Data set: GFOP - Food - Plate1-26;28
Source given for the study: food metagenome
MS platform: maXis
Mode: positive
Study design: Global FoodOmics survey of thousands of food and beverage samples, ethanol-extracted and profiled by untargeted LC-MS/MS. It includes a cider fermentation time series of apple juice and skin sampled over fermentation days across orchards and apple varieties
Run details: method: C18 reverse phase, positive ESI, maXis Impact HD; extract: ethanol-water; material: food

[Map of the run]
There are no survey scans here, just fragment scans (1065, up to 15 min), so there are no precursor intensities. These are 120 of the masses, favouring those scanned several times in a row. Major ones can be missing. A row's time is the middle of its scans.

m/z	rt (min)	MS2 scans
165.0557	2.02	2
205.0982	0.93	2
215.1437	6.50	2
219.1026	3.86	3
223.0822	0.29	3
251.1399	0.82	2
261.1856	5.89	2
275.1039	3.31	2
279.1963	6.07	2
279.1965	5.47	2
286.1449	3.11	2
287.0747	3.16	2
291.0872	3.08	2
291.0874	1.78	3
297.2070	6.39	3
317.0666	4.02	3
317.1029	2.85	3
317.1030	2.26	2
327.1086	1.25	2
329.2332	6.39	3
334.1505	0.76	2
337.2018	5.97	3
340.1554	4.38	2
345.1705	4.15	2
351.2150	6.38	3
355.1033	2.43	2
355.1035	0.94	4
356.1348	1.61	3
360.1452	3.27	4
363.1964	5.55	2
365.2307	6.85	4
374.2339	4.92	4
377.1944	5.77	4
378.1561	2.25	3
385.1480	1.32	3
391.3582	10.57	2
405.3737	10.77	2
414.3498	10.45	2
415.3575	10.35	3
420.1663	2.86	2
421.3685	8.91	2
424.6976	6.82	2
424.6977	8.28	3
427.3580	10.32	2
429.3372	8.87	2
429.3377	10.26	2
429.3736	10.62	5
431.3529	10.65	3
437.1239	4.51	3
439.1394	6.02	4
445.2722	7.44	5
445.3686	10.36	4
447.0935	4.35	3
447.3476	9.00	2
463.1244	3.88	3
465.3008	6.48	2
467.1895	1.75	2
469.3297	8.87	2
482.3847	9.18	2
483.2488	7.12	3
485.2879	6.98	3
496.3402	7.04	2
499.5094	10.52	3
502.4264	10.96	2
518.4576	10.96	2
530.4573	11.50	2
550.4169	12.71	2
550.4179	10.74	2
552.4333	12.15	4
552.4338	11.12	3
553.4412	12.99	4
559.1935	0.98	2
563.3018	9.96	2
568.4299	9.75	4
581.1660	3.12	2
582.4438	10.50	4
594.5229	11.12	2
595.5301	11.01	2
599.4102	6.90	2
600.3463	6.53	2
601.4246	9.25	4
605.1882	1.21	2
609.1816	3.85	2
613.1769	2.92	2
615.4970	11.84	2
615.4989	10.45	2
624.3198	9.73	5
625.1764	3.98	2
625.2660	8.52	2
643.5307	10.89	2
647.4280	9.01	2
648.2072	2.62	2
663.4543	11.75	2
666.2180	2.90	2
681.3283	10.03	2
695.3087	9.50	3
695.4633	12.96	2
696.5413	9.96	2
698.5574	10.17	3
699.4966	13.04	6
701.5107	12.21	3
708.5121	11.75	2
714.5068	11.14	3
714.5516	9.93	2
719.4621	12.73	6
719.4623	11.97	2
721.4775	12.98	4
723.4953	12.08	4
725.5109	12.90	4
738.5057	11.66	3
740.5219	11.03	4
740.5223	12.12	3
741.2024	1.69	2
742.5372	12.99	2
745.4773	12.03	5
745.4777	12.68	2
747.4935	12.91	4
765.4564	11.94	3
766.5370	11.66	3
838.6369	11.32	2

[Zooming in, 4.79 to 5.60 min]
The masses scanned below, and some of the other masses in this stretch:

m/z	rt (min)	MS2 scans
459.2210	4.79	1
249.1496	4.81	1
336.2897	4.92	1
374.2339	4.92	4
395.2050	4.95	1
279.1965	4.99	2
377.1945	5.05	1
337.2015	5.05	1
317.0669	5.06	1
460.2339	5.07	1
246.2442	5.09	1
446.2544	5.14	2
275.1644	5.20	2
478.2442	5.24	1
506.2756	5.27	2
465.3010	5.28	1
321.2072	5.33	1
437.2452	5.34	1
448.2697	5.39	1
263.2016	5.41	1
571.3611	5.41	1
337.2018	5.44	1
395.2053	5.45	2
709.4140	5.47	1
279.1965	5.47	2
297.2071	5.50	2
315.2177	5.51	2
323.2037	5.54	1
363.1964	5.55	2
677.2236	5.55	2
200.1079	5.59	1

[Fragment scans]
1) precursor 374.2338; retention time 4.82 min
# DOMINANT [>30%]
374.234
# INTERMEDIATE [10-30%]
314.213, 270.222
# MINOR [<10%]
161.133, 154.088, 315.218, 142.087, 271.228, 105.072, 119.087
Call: The ion is C22H32NO4+. Estimated probability 0.92.
Assigned peaks:
374.234 = precursor
314.213 = C20H28NO2+
270.222 = C19H28N+
161.133 = C12H17+
154.088 = C8H12NO2+
142.087 = C7H12NO2+
119.087 = C9H11+

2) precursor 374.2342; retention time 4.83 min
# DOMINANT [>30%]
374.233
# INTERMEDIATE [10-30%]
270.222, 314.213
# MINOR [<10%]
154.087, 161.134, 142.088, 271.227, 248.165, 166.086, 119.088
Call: The ion is C22H32NO4+. Estimated probability 0.92.
Assigned peaks:
314.213 = C20H28NO2+
270.222 = C19H28N+
166.086 = C9H12NO2+
161.134 = C12H17+
154.087 = C8H12NO2+
142.088 = C7H12NO2+

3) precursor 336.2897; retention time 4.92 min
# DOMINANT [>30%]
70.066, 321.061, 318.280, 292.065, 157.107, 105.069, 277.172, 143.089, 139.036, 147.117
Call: C21H38NO2+; most likely C21H37NO2 as [M+H]+. No structure assigned.

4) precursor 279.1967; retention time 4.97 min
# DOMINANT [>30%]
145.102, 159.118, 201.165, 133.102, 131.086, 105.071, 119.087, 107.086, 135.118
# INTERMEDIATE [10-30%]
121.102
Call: The ion is C17H27O3+. Estimated probability 1.00.
Assigned peaks:
201.165 = C15H21+
159.118 = C12H15+
145.102 = C11H13+
135.118 = C10H15+
133.102 = C10H13+
131.086 = C10H11+
121.102 = C9H13+
119.087 = C9H11+
107.086 = C8H11+
105.071 = C8H9+

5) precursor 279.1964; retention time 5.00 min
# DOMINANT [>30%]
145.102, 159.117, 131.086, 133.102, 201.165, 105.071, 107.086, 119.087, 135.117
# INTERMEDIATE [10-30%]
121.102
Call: The ion is C17H27O3+. Estimated probability 1.00.
Assigned peaks:
201.165 = C15H21+
159.117 = C12H15+
145.102 = C11H13+
135.117 = C10H15+
133.102 = C10H13+
131.086 = C10H11+
121.102 = C9H13+
119.087 = C9H11+
107.086 = C8H11+
105.071 = C8H9+

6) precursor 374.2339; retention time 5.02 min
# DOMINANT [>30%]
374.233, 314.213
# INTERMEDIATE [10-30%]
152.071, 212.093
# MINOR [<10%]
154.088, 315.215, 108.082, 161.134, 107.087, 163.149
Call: C22H32NO4+; most likely C22H31NO4 as [M+H]+. No structure assigned. Estimated probability 0.91.
Assigned peaks:
374.233 = precursor
314.213 = C20H28NO2+
212.093 = C10H14NO4+
163.149 = C12H19+
161.134 = C12H17+
154.088 = C8H12NO2+
152.071 = C8H10NO2+
108.082 = C7H10N+
107.087 = C8H11+

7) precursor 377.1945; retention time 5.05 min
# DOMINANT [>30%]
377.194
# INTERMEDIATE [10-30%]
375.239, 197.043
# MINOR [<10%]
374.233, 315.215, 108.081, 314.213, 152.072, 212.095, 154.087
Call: Small ions: 154.087 C8H12NO2+, 152.072 C8H10NO2+, 108.081 C7H10N+.

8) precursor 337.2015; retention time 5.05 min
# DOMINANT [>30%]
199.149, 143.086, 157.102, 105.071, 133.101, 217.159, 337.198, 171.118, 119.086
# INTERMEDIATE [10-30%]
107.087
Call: C19H29O5+; most likely C19H28O5 as [M+H]+. No structure assigned. Estimated probability 0.70.
Assigned peaks:
199.149 = C15H19+
171.118 = C13H15+
157.102 = C12H13+
143.086 = C11H11+
119.086 = C9H11+
107.087 = C8H11+
105.071 = C8H9+

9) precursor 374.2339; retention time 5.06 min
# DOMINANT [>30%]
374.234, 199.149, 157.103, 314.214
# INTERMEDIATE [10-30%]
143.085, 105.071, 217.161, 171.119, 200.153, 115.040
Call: The ion is C22H32NO4+. Estimated probability 0.94.
Assigned peaks:
374.234 = precursor
314.214 = C20H28NO2+
217.161 = C15H21O+
199.149 = C15H19+
171.119 = C13H15+
157.103 = C12H13+
143.085 = C11H11+
115.040 = C5H7O3+
105.071 = C8H9+

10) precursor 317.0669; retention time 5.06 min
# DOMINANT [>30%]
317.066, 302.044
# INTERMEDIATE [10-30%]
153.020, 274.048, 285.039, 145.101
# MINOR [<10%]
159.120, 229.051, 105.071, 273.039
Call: Ion formula probably C16H13O7+. This spectrum alone may not be enough to confirm it. Estimated probability 0.55.
Assigned peaks:
317.066 = precursor
302.044 = C15H10O7+•
274.048 = C14H10O6+•
229.051 = C13H9O4+
153.020 = C7H5O4+
105.071 = C8H9+

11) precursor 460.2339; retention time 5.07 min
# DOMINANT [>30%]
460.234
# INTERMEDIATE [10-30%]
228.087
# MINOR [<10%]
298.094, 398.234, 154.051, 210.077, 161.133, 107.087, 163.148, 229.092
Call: Small ions: 161.133 C12H17+, 154.051 C7H8NO3+, 107.087 C8H11+.

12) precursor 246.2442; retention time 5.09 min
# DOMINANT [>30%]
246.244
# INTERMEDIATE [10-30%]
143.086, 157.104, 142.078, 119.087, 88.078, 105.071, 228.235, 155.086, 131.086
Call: Ion formula probably C14H32NO2+. This scan alone may not settle the call.

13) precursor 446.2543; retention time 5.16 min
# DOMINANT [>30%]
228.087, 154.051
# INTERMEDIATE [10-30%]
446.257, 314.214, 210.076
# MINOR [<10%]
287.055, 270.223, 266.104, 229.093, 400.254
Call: Precursor loses C5H8O4 to 314.214. Small ions: 154.051 C7H8NO3+.

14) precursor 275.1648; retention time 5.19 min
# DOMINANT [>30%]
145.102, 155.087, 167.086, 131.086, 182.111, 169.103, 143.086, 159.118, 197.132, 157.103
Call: The ion is C17H23O3+. Estimated probability 1.00.
Assigned peaks:
169.103 = C13H13+
159.118 = C12H15+
157.103 = C12H13+
155.087 = C12H11+
145.102 = C11H13+
143.086 = C11H11+
131.086 = C10H11+

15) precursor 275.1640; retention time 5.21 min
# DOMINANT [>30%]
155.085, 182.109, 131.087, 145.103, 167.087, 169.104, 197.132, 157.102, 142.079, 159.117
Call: The ion is C17H23O3+. Estimated probability 0.99.
Assigned peaks:
182.109 = C14H14+•
159.117 = C12H15+
157.102 = C12H13+
145.103 = C11H13+
142.079 = C11H10+•
131.087 = C10H11+

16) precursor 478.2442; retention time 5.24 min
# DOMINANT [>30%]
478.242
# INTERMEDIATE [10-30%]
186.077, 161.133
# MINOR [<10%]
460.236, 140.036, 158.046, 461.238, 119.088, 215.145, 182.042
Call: Precursor loses H2O to 460.236.

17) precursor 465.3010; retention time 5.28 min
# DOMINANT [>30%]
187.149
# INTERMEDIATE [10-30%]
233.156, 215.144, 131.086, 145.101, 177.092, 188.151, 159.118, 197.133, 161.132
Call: The ion is C30H41O4+. Estimated probability 0.99.
Assigned peaks:
215.144 = C15H19O+
197.133 = C15H17+
187.149 = C14H19+
177.092 = C11H13O2+
159.118 = C12H15+
131.086 = C10H11+

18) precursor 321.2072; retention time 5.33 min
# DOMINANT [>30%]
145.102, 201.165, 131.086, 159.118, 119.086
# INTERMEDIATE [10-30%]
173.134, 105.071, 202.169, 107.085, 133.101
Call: The ion is C19H29O4+. Estimated probability 1.00.
Assigned peaks:
201.165 = C15H21+
173.134 = C13H17+
159.118 = C12H15+
145.102 = C11H13+
133.101 = C10H13+
131.086 = C10H11+
119.086 = C9H11+
107.085 = C8H11+
105.071 = C8H9+

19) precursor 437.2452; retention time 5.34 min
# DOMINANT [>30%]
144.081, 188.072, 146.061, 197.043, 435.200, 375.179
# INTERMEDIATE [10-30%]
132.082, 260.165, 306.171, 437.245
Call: The ion is C26H33N2O4+. Estimated probability 0.91.
Assigned peaks:
437.245 = precursor
306.171 = C17H24NO4+
260.165 = C16H22NO2+
188.072 = C11H10NO2+
146.061 = C9H8NO+
144.081 = C10H10N+
132.082 = C9H10N+

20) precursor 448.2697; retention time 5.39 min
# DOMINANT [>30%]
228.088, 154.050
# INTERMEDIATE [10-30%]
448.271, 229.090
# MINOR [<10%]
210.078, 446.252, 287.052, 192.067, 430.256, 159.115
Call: Ion formula probably C25H38NO6+. Estimated probability 0.56.
Assigned peaks:
448.271 = precursor
228.088 = C10H14NO5+
210.078 = C10H12NO4+
192.067 = C10H10NO3+
154.050 = C7H8NO3+

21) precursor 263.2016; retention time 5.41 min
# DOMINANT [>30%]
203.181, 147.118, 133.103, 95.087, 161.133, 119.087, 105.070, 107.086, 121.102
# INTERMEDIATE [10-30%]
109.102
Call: The ion is C17H27O2+. Estimated probability 1.00.
Assigned peaks:
203.181 = C15H23+
161.133 = C12H17+
147.118 = C11H15+
133.103 = C10H13+
121.102 = C9H13+
119.087 = C9H11+
109.102 = C8H13+
107.086 = C8H11+
105.070 = C8H9+
95.087 = C7H11+

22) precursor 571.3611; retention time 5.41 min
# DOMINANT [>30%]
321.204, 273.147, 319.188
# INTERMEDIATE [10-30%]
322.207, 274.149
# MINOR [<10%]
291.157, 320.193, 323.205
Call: Candidate ion formulas, none certain: C30H55N2O4S2+, score 0.23.

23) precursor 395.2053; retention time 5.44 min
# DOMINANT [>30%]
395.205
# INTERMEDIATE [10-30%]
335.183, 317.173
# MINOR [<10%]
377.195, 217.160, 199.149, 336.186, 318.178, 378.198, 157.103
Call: C19H32NaO7+; most likely C19H32O7 as [M+Na]+. No structure assigned. Estimated probability 0.98. Likely class: Prenol lipids.
Assigned peaks:
395.205 = precursor
377.195 = C19H30NaO6+
335.183 = C17H28NaO5+
217.160 = C15H21O+
199.149 = C15H19+
157.103 = C12H13+

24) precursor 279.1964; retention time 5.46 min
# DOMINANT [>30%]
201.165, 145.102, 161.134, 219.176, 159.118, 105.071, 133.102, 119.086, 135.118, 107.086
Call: The ion is C17H27O3+. Estimated probability 1.00.
Assigned peaks:
219.176 = C15H23O+
201.165 = C15H21+
161.134 = C12H17+
159.118 = C12H15+
145.102 = C11H13+
135.118 = C10H15+
133.102 = C10H13+
119.086 = C9H11+
107.086 = C8H11+
105.071 = C8H9+

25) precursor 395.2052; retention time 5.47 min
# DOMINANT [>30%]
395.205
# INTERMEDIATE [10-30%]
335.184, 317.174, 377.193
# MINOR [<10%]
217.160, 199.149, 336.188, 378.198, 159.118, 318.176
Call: C19H32NaO7+; most likely C19H32O7 as [M+Na]+. No structure assigned. Estimated probability 0.97. Likely class: Prenol lipids.
Assigned peaks:
395.205 = precursor
335.184 = C17H28NaO5+
317.174 = C17H26NaO4+
217.160 = C15H21O+
199.149 = C15H19+
159.118 = C12H15+

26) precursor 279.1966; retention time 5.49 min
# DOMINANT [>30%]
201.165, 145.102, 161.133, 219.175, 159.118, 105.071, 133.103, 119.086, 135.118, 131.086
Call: The ion is C17H27O3+. Estimated probability 1.00.
Assigned peaks:
219.175 = C15H23O+
201.165 = C15H21+
161.133 = C12H17+
159.118 = C12H15+
145.102 = C11H13+
135.118 = C10H15+
133.103 = C10H13+
131.086 = C10H11+
119.086 = C9H11+
105.071 = C8H9+

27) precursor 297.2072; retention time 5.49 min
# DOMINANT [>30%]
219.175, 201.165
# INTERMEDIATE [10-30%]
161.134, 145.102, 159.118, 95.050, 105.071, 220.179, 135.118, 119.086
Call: The ion is C17H29O4+. Estimated probability 0.99.
Assigned peaks:
219.175 = C15H23O+
201.165 = C15H21+
161.134 = C12H17+
159.118 = C12H15+
145.102 = C11H13+
135.118 = C10H15+
119.086 = C9H11+
105.071 = C8H9+
95.050 = C6H7O+

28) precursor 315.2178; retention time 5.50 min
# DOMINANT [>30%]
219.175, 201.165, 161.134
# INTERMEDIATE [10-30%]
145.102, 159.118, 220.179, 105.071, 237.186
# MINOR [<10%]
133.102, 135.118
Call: C17H31O5+; most likely C17H30O5 as [M+H]+. No structure assigned. Estimated probability 0.94. Likely class: Prenol lipids.
Assigned peaks:
237.186 = C15H25O2+
219.175 = C15H23O+
201.165 = C15H21+
161.134 = C12H17+
159.118 = C12H15+
145.102 = C11H13+
135.118 = C10H15+
133.102 = C10H13+
105.071 = C8H9+

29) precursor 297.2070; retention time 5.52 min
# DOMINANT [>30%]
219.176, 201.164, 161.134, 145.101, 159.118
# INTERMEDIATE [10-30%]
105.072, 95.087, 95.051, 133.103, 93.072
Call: Appears at about the same time as scan 28, and the two masses fit one molecule, C17H30O5, as [M+H]+ there and [M+H-H2O]+ here. That would make the ion C17H29O4+.
Assigned peaks:
219.176 = C15H23O+
161.134 = C12H17+
159.118 = C12H15+
145.101 = C11H13+

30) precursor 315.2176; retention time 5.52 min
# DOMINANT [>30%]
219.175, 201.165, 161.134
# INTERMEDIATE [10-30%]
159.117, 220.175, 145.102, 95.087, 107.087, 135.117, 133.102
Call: C17H31O5+; most likely C17H30O5 as [M+H]+. No structure assigned. Estimated probability 0.93. Likely class: Prenol lipids.
Assigned peaks:
219.175 = C15H23O+
201.165 = C15H21+
161.134 = C12H17+
159.117 = C12H15+
145.102 = C11H13+
135.117 = C10H15+
133.102 = C10H13+
107.087 = C8H11+
95.087 = C7H11+

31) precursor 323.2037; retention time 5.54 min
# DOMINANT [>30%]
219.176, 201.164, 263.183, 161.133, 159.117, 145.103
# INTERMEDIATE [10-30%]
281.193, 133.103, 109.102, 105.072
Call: Precursor loses C2H2O to 281.193, C2H4O2 to 263.183. Small ions: 161.133 C12H17+, 159.117 C12H15+, 133.103 C10H13+, 109.102 C8H13+.

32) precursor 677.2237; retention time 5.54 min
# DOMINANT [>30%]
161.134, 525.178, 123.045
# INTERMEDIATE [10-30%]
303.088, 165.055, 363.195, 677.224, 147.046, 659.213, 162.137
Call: Precursor loses H2O to 659.213. Small ions: 161.134 C12H17+, 123.045 C7H7O2+.

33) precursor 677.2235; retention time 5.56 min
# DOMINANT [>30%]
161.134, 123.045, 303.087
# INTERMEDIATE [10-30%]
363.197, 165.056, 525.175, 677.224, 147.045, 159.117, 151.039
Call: Small ions: 161.134 C12H17+, 123.045 C7H7O2+. Candidate ion formulas, none certain: C31H37N2O15+, score 0.20.

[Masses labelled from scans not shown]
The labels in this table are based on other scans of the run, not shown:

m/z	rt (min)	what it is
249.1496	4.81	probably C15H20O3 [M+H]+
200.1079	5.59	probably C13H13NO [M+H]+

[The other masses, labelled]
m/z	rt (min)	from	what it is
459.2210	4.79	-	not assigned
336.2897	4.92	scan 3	probably C21H37NO2 [M+H]+
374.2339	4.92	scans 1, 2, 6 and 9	probably C22H31NO4 [M+H]+
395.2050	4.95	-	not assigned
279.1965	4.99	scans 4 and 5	C17H27O3+
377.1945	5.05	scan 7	not assigned
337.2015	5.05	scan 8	probably C19H28O5 [M+H]+
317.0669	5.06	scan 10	tentatively C16H13O7+
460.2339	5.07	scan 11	not assigned
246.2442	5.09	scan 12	tentatively C14H32NO2+
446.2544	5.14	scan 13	not assigned
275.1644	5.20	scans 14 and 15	C17H23O3+
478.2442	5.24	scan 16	not assigned
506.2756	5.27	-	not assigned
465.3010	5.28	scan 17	C30H41O4+
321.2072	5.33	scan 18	C19H29O4+
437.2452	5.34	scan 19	C26H33N2O4+
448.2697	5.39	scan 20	tentatively C25H38NO6+
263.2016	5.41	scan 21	C17H27O2+
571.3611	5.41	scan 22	not assigned
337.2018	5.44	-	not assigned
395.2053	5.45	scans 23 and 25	probably C19H32O7 [M+Na]+
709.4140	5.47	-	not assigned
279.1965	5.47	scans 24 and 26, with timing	probably [M+H-2H2O]+ of the molecule that gives 315.2177 (C17H30O5)
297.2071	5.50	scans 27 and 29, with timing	probably [M+H-H2O]+ of the molecule that gives 315.2177 (C17H30O5)
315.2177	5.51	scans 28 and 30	probably C17H30O5 [M+H]+
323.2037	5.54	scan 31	not assigned
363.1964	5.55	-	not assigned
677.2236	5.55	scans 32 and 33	not assigned

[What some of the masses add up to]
- At 5.51 min, 3 masses probably come from one molecule, C17H30O5: 315.2177 [M+H]+, 297.2071 [M+H-H2O]+ and 279.1965 [M+H-2H2O]+.